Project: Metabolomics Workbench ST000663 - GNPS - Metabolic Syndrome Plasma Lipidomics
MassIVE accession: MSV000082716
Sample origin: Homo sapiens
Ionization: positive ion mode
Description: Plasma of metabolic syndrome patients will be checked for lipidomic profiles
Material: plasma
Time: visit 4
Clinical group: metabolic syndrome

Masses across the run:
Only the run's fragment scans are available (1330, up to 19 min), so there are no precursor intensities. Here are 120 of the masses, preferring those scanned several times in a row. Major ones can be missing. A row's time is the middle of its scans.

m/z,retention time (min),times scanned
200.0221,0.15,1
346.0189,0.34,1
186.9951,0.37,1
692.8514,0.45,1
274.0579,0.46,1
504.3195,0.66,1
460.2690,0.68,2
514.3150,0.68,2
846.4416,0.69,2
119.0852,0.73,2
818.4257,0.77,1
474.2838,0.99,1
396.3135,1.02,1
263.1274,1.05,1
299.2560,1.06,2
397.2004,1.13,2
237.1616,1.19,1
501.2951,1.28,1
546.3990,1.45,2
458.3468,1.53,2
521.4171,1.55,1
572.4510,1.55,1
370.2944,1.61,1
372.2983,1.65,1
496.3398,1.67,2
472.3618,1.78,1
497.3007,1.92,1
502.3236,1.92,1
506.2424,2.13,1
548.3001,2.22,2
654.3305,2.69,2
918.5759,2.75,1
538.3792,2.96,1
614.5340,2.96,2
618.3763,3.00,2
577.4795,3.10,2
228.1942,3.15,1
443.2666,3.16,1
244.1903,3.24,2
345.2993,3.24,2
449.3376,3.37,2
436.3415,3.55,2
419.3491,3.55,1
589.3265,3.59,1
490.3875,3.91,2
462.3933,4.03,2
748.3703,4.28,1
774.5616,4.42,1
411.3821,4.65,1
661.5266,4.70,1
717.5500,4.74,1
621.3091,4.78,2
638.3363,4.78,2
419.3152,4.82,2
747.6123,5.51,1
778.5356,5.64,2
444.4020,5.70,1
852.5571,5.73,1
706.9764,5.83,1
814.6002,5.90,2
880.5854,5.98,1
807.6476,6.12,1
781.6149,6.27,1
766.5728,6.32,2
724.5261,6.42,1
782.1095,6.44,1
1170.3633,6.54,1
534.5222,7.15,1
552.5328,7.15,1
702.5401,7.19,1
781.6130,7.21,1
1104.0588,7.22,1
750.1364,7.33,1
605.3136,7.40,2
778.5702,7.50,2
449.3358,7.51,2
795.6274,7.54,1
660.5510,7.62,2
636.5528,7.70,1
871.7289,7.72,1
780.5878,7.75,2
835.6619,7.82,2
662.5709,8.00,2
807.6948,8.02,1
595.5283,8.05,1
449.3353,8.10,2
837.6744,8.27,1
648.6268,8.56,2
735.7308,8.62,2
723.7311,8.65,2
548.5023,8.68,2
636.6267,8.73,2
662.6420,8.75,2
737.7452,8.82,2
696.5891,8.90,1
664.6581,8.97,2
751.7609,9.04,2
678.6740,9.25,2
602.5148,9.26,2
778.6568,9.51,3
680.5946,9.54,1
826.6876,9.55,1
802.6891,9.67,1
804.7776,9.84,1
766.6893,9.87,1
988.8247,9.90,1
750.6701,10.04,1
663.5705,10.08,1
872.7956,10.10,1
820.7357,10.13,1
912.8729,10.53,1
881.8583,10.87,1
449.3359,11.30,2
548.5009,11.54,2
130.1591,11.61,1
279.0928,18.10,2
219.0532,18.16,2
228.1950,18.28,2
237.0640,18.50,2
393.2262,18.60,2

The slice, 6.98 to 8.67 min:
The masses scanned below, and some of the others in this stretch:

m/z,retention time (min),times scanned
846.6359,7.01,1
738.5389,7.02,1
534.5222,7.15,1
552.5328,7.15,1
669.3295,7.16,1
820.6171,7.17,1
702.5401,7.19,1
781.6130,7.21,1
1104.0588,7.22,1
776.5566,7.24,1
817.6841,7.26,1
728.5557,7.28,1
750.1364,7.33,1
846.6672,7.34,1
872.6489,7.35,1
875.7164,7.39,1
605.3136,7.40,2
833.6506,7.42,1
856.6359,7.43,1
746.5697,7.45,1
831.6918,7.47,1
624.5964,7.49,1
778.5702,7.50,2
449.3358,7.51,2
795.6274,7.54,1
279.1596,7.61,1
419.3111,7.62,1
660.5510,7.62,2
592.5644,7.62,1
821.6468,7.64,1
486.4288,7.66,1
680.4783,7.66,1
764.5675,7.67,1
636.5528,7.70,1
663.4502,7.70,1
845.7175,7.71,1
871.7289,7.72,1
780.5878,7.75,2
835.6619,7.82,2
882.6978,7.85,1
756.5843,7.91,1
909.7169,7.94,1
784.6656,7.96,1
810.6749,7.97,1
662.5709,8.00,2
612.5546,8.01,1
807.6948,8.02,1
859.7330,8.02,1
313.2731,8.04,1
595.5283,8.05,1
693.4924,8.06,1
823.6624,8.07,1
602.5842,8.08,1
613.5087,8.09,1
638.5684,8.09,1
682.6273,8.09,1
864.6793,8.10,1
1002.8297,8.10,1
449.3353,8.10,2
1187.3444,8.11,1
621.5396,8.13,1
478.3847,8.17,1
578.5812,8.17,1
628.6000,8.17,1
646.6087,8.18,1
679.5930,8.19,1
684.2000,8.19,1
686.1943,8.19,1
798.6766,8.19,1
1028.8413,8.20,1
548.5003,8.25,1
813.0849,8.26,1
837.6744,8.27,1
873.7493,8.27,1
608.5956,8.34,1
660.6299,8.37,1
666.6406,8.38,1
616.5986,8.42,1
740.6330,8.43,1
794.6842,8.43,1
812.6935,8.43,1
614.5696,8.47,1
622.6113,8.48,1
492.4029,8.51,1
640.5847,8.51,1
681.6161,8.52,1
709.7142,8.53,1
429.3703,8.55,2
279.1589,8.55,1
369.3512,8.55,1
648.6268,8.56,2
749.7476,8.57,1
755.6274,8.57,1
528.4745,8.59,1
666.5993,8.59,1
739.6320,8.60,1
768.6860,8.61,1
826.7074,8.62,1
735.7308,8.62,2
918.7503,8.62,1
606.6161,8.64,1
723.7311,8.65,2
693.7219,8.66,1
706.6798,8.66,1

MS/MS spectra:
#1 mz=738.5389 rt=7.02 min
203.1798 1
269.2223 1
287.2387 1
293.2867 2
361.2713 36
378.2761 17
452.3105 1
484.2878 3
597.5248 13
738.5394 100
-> The ion is C42H77NO7P+.

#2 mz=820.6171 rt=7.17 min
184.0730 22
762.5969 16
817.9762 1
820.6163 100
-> Best ion formula, uncertain: C48H87NO7P+. Likely class: Glycerophospholipids.
Peak assignments: m/z 184.0730 C5H15NO4P+; m/z 762.5969 C46H83O6P+•; m/z 820.6163 C48H87NO7P+ (precursor)

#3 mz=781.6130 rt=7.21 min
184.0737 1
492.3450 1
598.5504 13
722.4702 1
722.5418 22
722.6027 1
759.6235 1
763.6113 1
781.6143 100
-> C43H87N2NaO6P+; most likely C43H87N2O6P as [M+Na]+. No structure assigned.
Peak assignments: m/z 722.5418 C40H78NNaO6P+; m/z 781.6143 C43H87N2NaO6P+ (precursor)

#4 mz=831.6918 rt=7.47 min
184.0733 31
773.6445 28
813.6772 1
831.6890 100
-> C47H96N2O7P+; most likely C47H95N2O7P as [M+H]+. No structure assigned. A better scan would help confirm this.
Peak assignments: m/z 184.0733 C5H15NO4P+; m/z 773.6445 C45H90O7P+; m/z 831.6890 C47H96N2O7P+ (precursor)

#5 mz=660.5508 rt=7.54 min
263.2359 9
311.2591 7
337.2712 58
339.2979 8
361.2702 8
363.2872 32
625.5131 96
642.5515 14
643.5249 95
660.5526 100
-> The ion is C41H74NO5+. A better scan would help confirm this.

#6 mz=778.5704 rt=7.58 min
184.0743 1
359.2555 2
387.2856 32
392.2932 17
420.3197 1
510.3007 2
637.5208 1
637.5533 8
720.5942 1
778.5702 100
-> The ion is C45H81NO7P+.

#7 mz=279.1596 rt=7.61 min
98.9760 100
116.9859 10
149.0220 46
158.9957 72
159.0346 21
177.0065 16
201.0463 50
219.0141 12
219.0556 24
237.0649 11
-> Probably not a sample metabolite as such: calcium adduct ion, CaC10H27N2O4+.

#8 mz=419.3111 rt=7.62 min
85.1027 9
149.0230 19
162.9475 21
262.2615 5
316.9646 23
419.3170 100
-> Best ion formula, uncertain: C26H43O4+. A better scan would help confirm this.

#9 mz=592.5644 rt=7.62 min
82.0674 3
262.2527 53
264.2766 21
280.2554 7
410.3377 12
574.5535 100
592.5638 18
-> Tentatively the lipid Cer 38:2;O2 (C38H73NO3, [M+H]+).
Peak assignments: m/z 262.2527 C18H32N+; m/z 574.5535 C38H72NO2+; m/z 592.5638 C38H74NO3+ (precursor)

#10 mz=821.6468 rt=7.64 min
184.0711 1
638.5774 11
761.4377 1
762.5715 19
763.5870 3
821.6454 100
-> The ion is C46H91N2NaO6P+.

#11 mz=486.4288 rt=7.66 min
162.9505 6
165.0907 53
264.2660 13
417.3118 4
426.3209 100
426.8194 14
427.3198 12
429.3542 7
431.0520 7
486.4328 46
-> Best ion formula, uncertain: C32H56NO2+. Some main peaks are unassigned, so the spectrum may be mixed.

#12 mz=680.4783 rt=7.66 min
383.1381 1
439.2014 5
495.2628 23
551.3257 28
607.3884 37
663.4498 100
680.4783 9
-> [M+NH4]+ of C42H63O4P; probably Tris(2,4-di-tert-butylphenyl)phosphate, CC(C)(C)c1ccc(OP(=O)(Oc2ccc(C(C)(C)C)cc2C(C)(C)C)Oc2ccc(C(C)(C)C)cc2C(C)(C)C)c(C(C)(C)C)c1 or a near isomer. Likely class: Organic phosphoric acids and derivatives.
Peak assignments: m/z 439.2014 C26H32O4P+; m/z 495.2628 C30H40O4P+; m/z 551.3257 C34H48O4P+; m/z 607.3884 C38H56O4P+; m/z 663.4498 C42H64O4P+; m/z 680.4783 C42H67NO4P+ (precursor)
Structure candidates for C42H63O4P [M+NH4]+, most likely first: 0.39 Tris(2,4-di-tert-butylphenyl)phosphate, CC(C)(C)c1ccc(OP(=O)(Oc2ccc(C(C)(C)C)cc2C(C)(C)C)Oc2ccc(C(C)(C)C)cc2C(C)(C)C)c(C(C)(C)C)c1; 0.04 tris(3,5-ditert-butylphenyl) phosphate, CC(C)(C)c1cc(OP(=O)(Oc2cc(C(C)(C)C)cc(C(C)(C)C)c2)Oc2cc(C(C)(C)C)cc(C(C)(C)C)c2)cc(C(C)(C)C)c1; 0.57 other

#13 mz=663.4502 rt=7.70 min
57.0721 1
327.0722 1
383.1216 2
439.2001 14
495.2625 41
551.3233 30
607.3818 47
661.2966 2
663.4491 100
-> Comes out with scan 12, and together they fit one molecule, C42H63O4P, as [M+NH4]+ there and [M+H]+ here. That would make the ion C42H64O4P+.

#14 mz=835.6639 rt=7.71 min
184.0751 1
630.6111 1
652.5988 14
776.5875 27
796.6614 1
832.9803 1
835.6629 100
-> The ion is C47H93N2NaO6P+.

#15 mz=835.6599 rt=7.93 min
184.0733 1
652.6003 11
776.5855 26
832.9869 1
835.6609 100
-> The ion is C47H93N2NaO6P+.

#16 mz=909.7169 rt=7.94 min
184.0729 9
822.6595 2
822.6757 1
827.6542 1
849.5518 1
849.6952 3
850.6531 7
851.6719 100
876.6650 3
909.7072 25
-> Best ion formula, uncertain: C55H98NaO8+. This ion alone may not settle the call.

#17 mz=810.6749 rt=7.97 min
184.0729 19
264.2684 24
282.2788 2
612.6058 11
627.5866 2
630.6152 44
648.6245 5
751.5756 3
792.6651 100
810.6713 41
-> The ion is C48H92NO8+.

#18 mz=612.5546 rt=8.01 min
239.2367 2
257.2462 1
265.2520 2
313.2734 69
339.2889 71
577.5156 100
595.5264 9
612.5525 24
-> [M+NH4]+ of DG 16:0_18:1, C37H70O5 (rule-based lipid annotation).
Peak assignments: m/z 313.2734 C19H37O3+; m/z 339.2889 C21H39O3+; m/z 577.5156 C37H69O4+; m/z 595.5264 C37H71O5+; m/z 612.5525 C37H74NO5+ (precursor)

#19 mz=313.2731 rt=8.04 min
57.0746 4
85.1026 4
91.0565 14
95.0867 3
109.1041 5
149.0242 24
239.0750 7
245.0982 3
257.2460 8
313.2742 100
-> Best ion formula, uncertain: C19H37O3+. This spectrum alone may not be enough to confirm it.

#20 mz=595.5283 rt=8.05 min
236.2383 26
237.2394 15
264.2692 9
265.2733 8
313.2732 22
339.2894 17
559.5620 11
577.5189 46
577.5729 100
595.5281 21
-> Comes out with scan 18, and the two masses fit one molecule, C37H70O5, as [M+NH4]+ there and [M+H]+ here. So this ion is probably C37H71O5+.

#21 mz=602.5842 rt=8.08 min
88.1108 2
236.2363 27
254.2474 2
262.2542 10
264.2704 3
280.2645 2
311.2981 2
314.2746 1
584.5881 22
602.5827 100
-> Tentatively the lipid Cer 40:2;O2 (C40H77NO3, [M+H-H2O]+). A better scan would help confirm this.
Peak assignments: m/z 236.2363 C16H30N+; m/z 254.2474 C16H32NO+; m/z 262.2542 C18H32N+; m/z 264.2704 C18H34N+; m/z 280.2645 C18H34NO+; m/z 602.5827 C40H76NO2+ (precursor)

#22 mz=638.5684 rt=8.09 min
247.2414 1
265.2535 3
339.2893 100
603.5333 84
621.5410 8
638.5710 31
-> Fragments are those of a diacylglycerol. Mass fits DG 18:1_18:1, C39H72O5, as [M+NH4]+.
Peak assignments: m/z 339.2893 C21H39O3+; m/z 603.5333 C39H71O4+; m/z 638.5710 C39H76NO5+ (precursor)

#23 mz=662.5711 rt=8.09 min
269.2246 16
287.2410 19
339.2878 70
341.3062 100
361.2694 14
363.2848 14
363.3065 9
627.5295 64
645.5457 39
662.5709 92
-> Best ion formula, uncertain: C41H76NO5+.
Peak assignments: m/z 339.2878 C21H39O3+; m/z 341.3062 C21H41O3+; m/z 363.3065 C27H39+; m/z 645.5457 C41H73O5+; m/z 662.5709 C41H76NO5+ (precursor)

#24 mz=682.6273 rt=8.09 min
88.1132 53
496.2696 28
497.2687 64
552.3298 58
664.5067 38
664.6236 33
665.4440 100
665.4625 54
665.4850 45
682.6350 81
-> Best ion formula, uncertain: C42H84NO5+. A better scan would help confirm this. Some main peaks are unassigned, so the spectrum may be mixed.

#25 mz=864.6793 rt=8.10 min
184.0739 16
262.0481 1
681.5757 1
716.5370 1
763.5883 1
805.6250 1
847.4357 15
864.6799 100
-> Level 4: C51H95NO7P+.
Peak assignments: m/z 184.0739 C5H15NO4P+; m/z 262.0481 C9H13NO6P+; m/z 681.5757 C38H82O7P+; m/z 864.6799 C51H95NO7P+ (precursor)

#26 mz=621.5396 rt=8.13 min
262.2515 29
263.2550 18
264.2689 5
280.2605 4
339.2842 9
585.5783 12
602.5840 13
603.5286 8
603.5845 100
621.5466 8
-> Elutes with scan 22, and the two masses fit one molecule, C39H72O5, as [M+NH4]+ there and [M+H]+ here. So this ion is probably C39H73O5+.

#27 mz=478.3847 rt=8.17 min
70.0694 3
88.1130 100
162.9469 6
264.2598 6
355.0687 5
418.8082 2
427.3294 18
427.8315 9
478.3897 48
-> Best ion formula, uncertain: C29H52NO4+. A better scan would help confirm this.
Peak assignments: m/z 88.1130 C5H14N+; m/z 478.3897 C29H52NO4+ (precursor)

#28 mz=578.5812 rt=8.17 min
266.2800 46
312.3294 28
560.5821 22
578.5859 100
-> Best ion formula, uncertain: C38H76NO2+. A better scan would help confirm this.

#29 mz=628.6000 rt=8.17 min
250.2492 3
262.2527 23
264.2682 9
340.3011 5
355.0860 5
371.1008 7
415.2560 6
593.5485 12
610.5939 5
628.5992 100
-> The ion is C42H78NO2+. A better scan would help confirm this.
Peak assignments: m/z 262.2527 C18H32N+; m/z 264.2682 C18H34N+; m/z 340.3011 C24H38N+; m/z 610.5939 C42H76NO+; m/z 628.5992 C42H78NO2+ (precursor)

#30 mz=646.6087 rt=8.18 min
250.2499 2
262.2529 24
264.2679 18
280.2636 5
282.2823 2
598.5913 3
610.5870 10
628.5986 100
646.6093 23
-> The ion is C42H80NO3+. A better scan would help confirm this.

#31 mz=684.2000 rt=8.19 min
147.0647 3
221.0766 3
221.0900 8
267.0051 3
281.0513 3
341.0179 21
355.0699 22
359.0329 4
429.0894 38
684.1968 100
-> Reads as siloxane background ion.

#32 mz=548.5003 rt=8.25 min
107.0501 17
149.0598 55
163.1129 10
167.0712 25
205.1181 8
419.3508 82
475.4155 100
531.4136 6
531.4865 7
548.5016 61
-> [M+NH4]+ of C35H62O3; a weak lead is Irganox 1076, CCCCCCCCCCCCCCCCCCOC(=O)CCc1cc(C(C)(C)C)c(O)c(C(C)(C)C)c1 or something close to it. Likely class: Fatty Acyls.
Peak assignments: m/z 107.0501 C7H7O+; m/z 149.0598 C9H9O2+; m/z 163.1129 C11H15O+; m/z 167.0712 C9H11O3+; m/z 419.3508 C27H47O3+; m/z 475.4155 C31H55O3+; m/z 548.5016 C35H66NO3+ (precursor)

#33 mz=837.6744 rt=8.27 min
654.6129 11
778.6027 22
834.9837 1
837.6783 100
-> Best ion formula, uncertain: C47H95N2NaO6P+. A better scan would help confirm this.

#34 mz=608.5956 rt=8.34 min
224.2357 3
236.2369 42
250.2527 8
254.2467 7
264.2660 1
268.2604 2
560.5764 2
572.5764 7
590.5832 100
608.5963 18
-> The ion is C39H78NO3+.

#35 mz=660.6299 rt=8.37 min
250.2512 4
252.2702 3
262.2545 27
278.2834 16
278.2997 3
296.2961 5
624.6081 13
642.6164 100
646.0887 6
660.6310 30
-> Tentatively the lipid Cer 43:3;O2 (C43H81NO3, [M+H]+).
Peak assignments: m/z 262.2545 C18H32N+; m/z 278.2834 C19H36N+; m/z 296.2961 C19H38NO+; m/z 624.6081 C43H78NO+; m/z 642.6164 C43H80NO2+; m/z 660.6310 C43H82NO3+ (precursor)

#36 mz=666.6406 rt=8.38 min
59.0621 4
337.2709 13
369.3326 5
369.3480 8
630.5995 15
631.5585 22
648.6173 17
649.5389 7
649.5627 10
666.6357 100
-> Best ion formula, uncertain: C42H84NO4+. A better scan would help confirm this.

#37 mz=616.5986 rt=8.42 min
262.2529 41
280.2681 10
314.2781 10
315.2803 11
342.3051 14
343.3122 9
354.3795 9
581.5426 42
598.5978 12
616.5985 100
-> Best ion formula, uncertain: C41H78NO2+. A better scan would help confirm this.

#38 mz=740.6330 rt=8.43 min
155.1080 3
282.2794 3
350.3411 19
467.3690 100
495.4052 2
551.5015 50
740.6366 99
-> Best ion formula, uncertain: C44H86NO7+. A better scan would help confirm this.

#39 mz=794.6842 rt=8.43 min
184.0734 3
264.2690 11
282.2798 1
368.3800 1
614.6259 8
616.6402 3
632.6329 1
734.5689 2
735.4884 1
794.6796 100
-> Losses from the precursor: C6H10O5 to 632.6329, C6H12O6 to 614.6259.

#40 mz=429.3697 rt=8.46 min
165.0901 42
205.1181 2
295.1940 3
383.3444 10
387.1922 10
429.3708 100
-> The ion is C29H49O2+. A better scan would help confirm this.
Peak assignments: m/z 165.0901 C10H13O2+; m/z 429.3708 C29H49O2+ (precursor)

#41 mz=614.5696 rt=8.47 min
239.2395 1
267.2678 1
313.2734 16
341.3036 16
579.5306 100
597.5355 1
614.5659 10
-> The ion is C37H76NO5+. A better scan would help confirm this.

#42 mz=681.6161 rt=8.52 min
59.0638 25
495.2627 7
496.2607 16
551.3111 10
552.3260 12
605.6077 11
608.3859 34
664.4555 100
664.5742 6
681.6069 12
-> Best ion formula, uncertain: C41H81N2O5+. This ion alone may not settle the call.

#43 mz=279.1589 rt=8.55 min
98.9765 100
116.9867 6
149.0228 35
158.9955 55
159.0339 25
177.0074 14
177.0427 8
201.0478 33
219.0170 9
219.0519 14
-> Probably not a sample metabolite as such: calcium adduct ion, CaC10H27N2O4+.

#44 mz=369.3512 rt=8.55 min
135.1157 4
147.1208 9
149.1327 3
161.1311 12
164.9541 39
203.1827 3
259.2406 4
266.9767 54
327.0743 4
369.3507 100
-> Best ion formula, uncertain: C27H45+. A better scan would help confirm this.

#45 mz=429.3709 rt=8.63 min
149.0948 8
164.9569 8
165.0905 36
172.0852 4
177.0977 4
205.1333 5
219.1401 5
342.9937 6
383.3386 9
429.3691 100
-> Candidate ion formulas, none certain: C29H49O2+, score 0.10.

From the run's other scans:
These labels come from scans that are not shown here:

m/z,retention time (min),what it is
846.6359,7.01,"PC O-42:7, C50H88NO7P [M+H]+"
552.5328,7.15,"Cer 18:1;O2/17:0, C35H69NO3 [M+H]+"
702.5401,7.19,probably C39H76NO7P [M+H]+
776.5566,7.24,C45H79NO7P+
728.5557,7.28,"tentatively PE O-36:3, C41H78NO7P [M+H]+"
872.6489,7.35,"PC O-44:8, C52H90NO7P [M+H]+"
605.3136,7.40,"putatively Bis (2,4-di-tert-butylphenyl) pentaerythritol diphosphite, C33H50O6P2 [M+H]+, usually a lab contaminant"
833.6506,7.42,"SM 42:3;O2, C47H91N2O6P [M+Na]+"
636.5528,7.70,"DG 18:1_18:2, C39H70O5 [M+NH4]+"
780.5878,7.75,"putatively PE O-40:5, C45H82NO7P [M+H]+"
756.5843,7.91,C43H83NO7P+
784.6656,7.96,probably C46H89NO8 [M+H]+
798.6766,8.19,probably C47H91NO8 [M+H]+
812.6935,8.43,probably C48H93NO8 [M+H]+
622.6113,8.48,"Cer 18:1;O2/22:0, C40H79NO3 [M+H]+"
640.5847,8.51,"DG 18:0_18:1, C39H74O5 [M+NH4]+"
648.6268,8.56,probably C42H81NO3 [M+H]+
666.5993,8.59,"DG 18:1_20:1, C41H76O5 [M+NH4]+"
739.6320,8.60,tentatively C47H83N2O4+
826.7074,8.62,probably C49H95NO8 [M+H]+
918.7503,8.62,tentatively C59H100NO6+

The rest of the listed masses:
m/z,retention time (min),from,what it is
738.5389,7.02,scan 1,probably C42H77NO7P+
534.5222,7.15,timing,probably [M+H-H2O]+ of the molecule that gives 552.5328 (Cer 18:1;O2/17:0)
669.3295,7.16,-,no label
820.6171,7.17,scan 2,tentatively C48H87NO7P+
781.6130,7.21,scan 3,probably C43H87N2O6P [M+Na]+
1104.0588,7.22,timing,probably [2M+H]+ of the molecule that gives 552.5328 (Cer 18:1;O2/17:0)
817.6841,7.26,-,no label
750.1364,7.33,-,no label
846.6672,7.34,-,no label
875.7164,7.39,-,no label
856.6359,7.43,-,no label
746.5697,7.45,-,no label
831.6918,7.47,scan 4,probably C47H95N2O7P [M+H]+
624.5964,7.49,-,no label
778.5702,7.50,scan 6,probably C45H81NO7P+
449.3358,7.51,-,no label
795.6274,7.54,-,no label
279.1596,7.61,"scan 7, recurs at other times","probably a calcium adduct ion (perhaps background, or a peak's tail)"
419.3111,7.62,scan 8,tentatively C26H43O4+
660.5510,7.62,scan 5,probably C41H74NO5+
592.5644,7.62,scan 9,"tentatively Cer 38:2;O2, C38H73NO3 [M+H]+"
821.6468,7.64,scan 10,probably C46H91N2NaO6P+
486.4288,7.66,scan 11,tentatively C32H56NO2+ (the spectrum may be mixed)
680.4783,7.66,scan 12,"likely Tris(2,4-di-tert-butylphenyl)phosphate or an isomer, C42H63O4P [M+NH4]+, usually a lab contaminant"
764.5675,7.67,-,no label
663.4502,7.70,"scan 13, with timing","probably [M+H]+ of the molecule that gives 680.4783 (likely Tris(2,4-di-tert-butylphenyl)phosphate or an isomer), usually a lab contaminant"
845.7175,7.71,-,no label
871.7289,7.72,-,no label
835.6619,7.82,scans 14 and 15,probably C47H93N2NaO6P+
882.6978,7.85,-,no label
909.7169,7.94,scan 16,tentatively C55H98NaO8+
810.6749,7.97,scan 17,probably C48H92NO8+
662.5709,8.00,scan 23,tentatively C41H76NO5+
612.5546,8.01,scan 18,"DG 16:0_18:1, C37H70O5 [M+NH4]+"
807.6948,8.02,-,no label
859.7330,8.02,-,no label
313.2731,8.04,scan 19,tentatively C19H37O3+
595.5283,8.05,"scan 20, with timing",probably [M+H]+ of the molecule that gives 612.5546 (DG 16:0_18:1)
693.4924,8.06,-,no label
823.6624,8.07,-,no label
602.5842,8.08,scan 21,"tentatively Cer 40:2;O2, C40H77NO3 [M+H-H2O]+"
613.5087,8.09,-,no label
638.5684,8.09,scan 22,"DG 18:1_18:1, C39H72O5 [M+NH4]+"
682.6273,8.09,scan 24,tentatively C42H84NO5+ (the spectrum may be mixed)
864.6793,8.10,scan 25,C51H95NO7P+
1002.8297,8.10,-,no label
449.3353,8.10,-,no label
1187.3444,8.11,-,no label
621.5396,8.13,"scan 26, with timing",probably [M+H]+ of the molecule that gives 638.5684 (DG 18:1_18:1)
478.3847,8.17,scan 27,tentatively C29H52NO4+
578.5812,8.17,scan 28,tentatively C38H76NO2+
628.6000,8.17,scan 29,probably C42H78NO2+
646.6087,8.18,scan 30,probably C42H80NO3+
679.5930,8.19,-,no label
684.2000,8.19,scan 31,probably a siloxane background ion
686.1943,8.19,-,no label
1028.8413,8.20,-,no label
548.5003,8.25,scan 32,"tentatively Irganox 1076 or an isomer, C35H62O3 [M+NH4]+, usually a lab contaminant"
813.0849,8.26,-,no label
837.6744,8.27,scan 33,tentatively C47H95N2NaO6P+
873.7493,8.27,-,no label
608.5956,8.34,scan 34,probably C39H78NO3+
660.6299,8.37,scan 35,"tentatively Cer 43:3;O2, C43H81NO3 [M+H]+"
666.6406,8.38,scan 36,tentatively C42H84NO4+
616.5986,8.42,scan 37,tentatively C41H78NO2+
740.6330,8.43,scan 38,tentatively C44H86NO7+
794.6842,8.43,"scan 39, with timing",probably [M+H-H2O]+ of the molecule that gives 812.6935 (C48H93NO8)
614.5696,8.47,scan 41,probably C37H76NO5+
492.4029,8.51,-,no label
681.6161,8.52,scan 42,tentatively C41H81N2O5+
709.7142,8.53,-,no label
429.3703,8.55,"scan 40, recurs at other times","probably C29H49O2+ (perhaps background, or a peak's tail)"
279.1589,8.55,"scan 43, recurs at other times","probably a calcium adduct ion (perhaps background, or a peak's tail)"
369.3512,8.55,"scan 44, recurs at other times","tentatively C27H45+ (perhaps background, or a peak's tail)"
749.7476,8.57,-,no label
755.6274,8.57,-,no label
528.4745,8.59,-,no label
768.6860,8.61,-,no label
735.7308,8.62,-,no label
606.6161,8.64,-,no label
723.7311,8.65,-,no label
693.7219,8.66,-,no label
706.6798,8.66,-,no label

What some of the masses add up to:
- At 7.15 min, 3 masses probably come from one molecule, Cer 18:1;O2/17:0 (C35H69NO3): 552.5328 [M+H]+, 534.5222 [M+H-H2O]+ and 1104.0588 [2M+H]+.
- At 7.66 min, 2 masses probably come from one molecule, likely Tris(2,4-di-tert-butylphenyl)phosphate or an isomer (C42H63O4P), usually a lab contaminant: 680.4783 [M+NH4]+ and 663.4502 [M+H]+.
- At 8.01 min, 2 masses probably come from one molecule, DG 16:0_18:1 (C37H70O5): 612.5546 [M+NH4]+ and 595.5283 [M+H]+.
- At 8.09 min, 2 masses probably come from one molecule, DG 18:1_18:1 (C39H72O5): 638.5684 [M+NH4]+ and 621.5396 [M+H]+.
- At 8.43 min, 2 masses probably come from one molecule, C48H93NO8: 812.6935 [M+H]+ and 794.6842 [M+H-H2O]+.